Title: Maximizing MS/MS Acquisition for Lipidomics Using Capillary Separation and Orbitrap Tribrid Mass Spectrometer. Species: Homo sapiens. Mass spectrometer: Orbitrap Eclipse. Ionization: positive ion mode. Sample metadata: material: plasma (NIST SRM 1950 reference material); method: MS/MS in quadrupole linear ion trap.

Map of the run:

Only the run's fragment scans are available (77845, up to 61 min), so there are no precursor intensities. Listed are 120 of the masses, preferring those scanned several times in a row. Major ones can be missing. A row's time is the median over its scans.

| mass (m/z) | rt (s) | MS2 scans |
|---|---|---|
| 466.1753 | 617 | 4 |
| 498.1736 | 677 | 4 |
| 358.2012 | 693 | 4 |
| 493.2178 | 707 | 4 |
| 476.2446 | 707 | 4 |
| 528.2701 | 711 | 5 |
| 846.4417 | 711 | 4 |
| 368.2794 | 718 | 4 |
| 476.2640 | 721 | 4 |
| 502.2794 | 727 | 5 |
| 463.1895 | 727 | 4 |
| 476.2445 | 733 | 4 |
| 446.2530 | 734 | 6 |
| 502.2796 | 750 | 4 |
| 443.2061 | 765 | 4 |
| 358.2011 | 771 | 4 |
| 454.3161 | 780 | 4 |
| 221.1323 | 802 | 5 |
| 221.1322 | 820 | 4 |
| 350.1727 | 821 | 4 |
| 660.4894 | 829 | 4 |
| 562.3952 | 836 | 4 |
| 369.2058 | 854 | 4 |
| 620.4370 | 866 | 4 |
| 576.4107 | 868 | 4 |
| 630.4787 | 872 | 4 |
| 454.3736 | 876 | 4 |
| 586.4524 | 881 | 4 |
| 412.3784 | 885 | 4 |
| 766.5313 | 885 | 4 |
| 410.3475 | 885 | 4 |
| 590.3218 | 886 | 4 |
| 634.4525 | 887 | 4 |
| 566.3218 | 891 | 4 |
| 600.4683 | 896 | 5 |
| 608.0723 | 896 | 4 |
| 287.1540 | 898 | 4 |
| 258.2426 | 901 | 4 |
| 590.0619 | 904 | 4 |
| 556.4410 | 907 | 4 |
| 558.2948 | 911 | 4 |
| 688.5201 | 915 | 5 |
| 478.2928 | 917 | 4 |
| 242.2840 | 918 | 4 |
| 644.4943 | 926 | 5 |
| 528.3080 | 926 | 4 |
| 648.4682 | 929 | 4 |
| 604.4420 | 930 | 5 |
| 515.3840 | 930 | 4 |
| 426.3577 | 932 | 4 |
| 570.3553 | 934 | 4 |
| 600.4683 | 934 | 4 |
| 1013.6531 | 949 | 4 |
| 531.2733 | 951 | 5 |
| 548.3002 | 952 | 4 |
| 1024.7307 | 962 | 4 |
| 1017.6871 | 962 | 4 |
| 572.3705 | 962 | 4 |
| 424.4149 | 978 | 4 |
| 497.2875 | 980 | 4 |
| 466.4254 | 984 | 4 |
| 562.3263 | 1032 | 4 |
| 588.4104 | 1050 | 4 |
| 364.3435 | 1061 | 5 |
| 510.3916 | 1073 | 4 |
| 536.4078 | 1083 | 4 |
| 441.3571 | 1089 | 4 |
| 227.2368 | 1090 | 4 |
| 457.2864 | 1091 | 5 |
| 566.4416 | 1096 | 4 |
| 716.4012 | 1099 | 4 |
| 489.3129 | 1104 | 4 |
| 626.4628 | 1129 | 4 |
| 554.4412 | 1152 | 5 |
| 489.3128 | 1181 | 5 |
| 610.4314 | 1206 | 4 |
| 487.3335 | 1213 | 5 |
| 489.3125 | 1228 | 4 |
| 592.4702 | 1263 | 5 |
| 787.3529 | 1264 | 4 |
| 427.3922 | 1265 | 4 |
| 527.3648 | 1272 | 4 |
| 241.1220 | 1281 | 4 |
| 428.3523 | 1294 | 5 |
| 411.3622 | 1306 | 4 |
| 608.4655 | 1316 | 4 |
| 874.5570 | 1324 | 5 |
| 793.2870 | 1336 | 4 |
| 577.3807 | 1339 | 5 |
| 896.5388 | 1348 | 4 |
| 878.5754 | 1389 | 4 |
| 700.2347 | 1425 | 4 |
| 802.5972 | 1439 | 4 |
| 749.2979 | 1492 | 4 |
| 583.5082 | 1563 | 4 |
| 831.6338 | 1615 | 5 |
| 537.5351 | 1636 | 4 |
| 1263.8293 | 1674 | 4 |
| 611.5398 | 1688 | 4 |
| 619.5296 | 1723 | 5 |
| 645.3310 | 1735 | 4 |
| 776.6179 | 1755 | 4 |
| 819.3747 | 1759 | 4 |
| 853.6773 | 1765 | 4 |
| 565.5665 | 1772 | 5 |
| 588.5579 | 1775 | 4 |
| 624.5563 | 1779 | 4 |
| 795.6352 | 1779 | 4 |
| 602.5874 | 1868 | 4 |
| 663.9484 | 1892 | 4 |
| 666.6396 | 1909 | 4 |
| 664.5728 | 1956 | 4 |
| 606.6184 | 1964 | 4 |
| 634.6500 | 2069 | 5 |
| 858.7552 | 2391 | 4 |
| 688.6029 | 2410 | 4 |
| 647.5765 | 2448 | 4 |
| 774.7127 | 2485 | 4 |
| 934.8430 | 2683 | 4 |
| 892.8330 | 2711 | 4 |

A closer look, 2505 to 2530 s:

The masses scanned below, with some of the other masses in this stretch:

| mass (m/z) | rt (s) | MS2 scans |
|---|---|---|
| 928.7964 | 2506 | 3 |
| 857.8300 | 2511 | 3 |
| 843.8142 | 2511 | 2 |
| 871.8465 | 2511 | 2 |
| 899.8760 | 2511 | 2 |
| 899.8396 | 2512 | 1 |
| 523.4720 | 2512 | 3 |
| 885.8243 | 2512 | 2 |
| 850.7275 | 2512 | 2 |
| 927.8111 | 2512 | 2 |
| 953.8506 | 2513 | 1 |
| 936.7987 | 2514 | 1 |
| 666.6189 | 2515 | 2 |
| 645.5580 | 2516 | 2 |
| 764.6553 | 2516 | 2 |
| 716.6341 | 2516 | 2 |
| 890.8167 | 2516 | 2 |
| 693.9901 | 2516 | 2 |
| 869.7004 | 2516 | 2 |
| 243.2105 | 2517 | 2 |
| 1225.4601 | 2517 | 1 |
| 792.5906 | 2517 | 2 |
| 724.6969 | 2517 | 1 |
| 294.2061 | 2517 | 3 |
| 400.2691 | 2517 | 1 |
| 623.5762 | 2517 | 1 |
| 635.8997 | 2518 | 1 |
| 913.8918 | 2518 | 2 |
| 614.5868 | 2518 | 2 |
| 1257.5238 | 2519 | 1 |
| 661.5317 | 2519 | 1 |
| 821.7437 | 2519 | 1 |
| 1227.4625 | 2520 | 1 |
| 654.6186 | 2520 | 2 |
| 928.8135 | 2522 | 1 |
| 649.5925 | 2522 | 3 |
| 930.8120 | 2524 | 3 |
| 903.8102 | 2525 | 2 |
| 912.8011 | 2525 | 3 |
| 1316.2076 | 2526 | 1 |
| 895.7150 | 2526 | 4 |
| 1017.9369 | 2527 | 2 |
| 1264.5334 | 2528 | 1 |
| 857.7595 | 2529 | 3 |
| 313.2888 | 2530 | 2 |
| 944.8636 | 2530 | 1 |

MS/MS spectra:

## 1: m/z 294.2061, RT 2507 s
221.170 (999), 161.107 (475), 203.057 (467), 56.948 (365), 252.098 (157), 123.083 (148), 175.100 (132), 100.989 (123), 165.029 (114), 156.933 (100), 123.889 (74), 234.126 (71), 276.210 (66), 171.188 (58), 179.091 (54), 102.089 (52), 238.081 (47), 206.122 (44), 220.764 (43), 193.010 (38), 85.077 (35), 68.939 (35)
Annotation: Tentative composition C17H28NO3+. Much of the strong signal is not assigned to this ion.

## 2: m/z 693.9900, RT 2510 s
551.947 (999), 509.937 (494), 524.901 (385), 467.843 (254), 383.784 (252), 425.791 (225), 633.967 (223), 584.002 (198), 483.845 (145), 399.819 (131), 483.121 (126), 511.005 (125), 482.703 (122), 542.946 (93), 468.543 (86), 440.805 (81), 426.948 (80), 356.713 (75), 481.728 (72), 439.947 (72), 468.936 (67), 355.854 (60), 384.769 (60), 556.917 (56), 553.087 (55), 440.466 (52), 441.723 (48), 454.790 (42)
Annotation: Reads as inorganic or metal-containing ion.

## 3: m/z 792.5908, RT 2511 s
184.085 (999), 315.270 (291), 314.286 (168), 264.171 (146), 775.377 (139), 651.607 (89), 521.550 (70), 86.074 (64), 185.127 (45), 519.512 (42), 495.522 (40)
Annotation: Tentative composition C46H83NO7P+.
Assigned peaks:
  651.607 C45H79O2+ (CH4NO5P lost)
  519.512 C35H67O2+
  264.171 C12H27NO3P+

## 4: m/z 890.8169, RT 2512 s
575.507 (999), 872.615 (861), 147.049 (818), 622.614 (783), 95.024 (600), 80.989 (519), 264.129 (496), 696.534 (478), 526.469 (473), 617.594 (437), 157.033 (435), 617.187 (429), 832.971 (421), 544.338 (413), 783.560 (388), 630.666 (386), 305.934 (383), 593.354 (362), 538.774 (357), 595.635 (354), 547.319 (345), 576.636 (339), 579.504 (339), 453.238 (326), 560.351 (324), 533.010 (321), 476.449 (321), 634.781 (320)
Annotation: Tentative composition C56H108NO6+. Much of the strong signal is not assigned to this ion.

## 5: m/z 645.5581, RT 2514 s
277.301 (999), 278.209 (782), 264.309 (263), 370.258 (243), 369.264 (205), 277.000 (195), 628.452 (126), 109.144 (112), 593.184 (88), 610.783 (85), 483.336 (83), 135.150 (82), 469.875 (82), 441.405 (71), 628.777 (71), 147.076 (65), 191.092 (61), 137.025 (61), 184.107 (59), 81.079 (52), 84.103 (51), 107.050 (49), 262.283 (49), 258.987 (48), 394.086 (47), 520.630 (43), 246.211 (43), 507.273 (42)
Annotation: Tentative composition C43H74NaO2+. A better scan would help confirm this. Much of the strong signal is not assigned to this ion.

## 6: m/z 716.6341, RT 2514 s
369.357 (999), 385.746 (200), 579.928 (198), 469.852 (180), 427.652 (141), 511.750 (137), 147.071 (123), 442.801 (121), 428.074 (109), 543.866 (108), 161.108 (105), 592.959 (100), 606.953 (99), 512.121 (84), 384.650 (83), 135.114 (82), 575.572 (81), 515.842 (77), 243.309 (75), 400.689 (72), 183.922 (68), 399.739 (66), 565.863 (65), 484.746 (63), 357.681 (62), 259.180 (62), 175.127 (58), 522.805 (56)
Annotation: Tentative composition C49H82NO2+. Much of the strong signal is not assigned to this ion.

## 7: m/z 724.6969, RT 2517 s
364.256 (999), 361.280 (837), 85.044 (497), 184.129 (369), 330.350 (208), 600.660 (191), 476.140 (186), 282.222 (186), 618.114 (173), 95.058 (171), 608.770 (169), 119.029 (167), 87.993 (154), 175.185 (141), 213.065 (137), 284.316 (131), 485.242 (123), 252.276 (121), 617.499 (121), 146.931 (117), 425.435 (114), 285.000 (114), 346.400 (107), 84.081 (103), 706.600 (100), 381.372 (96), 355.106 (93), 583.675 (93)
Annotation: No confident formula. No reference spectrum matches.

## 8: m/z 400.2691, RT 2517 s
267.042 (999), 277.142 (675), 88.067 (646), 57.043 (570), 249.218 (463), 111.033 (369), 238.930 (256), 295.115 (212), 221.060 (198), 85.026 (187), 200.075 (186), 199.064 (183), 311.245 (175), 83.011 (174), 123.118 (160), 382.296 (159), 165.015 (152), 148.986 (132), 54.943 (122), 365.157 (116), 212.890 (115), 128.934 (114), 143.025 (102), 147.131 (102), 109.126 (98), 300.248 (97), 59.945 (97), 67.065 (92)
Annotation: Tentative composition C21H38NO6+. Much of the strong signal is not assigned to this ion.

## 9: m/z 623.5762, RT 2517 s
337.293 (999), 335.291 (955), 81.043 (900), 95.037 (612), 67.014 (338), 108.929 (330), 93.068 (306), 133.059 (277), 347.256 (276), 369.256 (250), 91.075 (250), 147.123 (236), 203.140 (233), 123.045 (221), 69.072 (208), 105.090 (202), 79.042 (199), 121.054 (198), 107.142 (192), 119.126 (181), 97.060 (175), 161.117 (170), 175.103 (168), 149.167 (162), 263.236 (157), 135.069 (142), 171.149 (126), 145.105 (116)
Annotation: No confident formula. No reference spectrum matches.

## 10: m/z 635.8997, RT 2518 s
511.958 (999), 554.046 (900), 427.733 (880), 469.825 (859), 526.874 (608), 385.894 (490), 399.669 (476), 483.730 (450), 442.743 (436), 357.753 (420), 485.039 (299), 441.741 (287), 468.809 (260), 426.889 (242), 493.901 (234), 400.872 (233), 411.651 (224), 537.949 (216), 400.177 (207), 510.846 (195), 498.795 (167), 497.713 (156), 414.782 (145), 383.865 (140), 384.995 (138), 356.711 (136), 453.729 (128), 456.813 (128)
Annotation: Reads as inorganic or metal-containing ion.

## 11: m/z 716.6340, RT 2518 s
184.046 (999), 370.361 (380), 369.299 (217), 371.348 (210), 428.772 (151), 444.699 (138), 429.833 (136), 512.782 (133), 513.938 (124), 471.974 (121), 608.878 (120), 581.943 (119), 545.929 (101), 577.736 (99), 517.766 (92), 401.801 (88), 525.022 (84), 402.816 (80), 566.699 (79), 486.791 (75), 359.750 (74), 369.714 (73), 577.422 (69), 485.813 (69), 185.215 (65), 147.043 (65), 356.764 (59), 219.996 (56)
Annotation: The ion is C49H82NO2+. A better scan would help confirm this. Much of the strong signal is not assigned to this ion.

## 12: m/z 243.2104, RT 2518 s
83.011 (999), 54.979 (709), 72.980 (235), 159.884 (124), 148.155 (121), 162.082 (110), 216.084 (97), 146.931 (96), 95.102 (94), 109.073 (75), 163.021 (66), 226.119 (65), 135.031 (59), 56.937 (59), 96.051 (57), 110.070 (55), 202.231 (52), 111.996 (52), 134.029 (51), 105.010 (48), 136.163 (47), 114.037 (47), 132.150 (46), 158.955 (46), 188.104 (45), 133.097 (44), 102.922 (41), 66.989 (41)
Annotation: The ion is C18H27+. A better scan would help confirm this. Much of the strong signal is not assigned to this ion.

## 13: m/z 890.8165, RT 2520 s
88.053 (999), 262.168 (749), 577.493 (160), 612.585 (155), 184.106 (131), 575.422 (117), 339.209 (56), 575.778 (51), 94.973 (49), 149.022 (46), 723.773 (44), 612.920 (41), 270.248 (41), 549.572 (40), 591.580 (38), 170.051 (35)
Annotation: Tentative composition C56H108NO6+. Much of the strong signal is not assigned to this ion.

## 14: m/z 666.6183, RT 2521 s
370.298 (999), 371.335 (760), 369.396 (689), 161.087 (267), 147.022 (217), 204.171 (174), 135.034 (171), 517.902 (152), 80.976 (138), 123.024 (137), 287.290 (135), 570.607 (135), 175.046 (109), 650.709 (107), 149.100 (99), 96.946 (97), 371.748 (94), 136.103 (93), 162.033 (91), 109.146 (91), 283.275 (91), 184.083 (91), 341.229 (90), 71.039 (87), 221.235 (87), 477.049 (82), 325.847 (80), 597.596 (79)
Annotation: The ion is C45H80NO2+. A better scan would help confirm this. Much of the strong signal is not assigned to this ion.

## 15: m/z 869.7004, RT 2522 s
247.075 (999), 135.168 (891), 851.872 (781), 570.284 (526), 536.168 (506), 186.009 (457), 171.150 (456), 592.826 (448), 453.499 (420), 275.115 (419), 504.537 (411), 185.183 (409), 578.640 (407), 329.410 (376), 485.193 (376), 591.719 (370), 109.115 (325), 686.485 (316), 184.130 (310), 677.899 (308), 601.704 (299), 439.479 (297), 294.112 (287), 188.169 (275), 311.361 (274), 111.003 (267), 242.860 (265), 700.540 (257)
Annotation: Tentative composition C53H98KO6+. Another ion of the same compound would help confirm this.

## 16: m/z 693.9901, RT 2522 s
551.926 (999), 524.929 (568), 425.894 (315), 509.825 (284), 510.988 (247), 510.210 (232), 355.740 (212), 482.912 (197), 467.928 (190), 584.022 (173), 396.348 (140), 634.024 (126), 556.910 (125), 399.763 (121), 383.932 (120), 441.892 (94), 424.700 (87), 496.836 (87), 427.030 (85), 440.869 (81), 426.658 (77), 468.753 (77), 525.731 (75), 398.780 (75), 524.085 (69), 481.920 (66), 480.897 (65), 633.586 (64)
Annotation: Reads as inorganic or metal-containing ion.

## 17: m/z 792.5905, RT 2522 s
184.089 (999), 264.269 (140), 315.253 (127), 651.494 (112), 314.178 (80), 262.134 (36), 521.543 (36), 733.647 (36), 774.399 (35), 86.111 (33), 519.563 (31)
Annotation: Likely the lipid PC 38:4 (C46H84NO8P, [M+H-H2O]+).
Assigned peaks:
  315.253 C18H35O4+

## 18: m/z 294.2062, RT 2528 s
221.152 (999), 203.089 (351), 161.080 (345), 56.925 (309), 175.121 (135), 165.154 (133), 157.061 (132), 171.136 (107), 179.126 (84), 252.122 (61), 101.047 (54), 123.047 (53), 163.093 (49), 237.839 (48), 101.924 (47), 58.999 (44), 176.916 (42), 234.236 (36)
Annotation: The ion is C17H28NO3+. Much of the strong signal is not assigned to this ion.

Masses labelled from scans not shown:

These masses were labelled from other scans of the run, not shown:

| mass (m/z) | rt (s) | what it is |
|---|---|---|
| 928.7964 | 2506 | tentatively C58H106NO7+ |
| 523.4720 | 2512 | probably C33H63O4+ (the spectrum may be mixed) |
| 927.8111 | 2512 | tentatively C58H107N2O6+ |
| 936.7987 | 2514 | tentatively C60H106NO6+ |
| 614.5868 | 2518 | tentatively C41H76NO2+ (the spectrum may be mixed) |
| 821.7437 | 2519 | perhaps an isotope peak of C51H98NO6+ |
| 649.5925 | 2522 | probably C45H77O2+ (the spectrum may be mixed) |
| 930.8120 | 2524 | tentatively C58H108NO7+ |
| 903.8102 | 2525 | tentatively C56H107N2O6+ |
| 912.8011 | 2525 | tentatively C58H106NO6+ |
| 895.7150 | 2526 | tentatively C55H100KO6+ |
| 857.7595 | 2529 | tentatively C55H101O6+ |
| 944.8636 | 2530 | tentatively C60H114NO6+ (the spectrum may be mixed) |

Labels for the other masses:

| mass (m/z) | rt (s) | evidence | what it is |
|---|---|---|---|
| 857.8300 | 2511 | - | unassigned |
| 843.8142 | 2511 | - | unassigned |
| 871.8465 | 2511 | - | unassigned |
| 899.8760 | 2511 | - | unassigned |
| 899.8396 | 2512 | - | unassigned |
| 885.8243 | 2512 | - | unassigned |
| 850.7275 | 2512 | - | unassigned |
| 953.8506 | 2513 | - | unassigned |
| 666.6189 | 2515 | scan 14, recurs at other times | probably C45H80NO2+ (the spectrum may be mixed) (perhaps background, or a peak's tail) |
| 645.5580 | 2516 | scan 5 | tentatively C43H74NaO2+ (the spectrum may be mixed) |
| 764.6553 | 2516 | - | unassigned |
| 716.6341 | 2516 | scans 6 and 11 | tentatively C49H82NO2+ (the spectrum may be mixed) |
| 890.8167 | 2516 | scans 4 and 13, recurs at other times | tentatively C56H108NO6+ (the spectrum may be mixed) (perhaps background, or a peak's tail) |
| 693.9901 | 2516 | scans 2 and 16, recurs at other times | probably an inorganic or metal-containing ion (perhaps background, or a peak's tail) |
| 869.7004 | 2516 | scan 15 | tentatively C53H98KO6+ |
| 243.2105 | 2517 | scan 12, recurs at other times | probably C18H27+ (the spectrum may be mixed) (perhaps background, or a peak's tail) |
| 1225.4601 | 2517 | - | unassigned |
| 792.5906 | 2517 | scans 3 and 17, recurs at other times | likely PC 38:4, C46H84NO8P [M+H-H2O]+ (perhaps background, or a peak's tail) |
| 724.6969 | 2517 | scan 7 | unassigned |
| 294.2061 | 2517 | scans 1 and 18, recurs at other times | tentatively C17H28NO3+ (the spectrum may be mixed) (perhaps background, or a peak's tail) |
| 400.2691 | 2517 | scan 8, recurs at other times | tentatively C21H38NO6+ (the spectrum may be mixed) (perhaps background, or a peak's tail) |
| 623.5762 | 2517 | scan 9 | unassigned |
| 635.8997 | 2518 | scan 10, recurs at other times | probably an inorganic or metal-containing ion (perhaps background, or a peak's tail) |
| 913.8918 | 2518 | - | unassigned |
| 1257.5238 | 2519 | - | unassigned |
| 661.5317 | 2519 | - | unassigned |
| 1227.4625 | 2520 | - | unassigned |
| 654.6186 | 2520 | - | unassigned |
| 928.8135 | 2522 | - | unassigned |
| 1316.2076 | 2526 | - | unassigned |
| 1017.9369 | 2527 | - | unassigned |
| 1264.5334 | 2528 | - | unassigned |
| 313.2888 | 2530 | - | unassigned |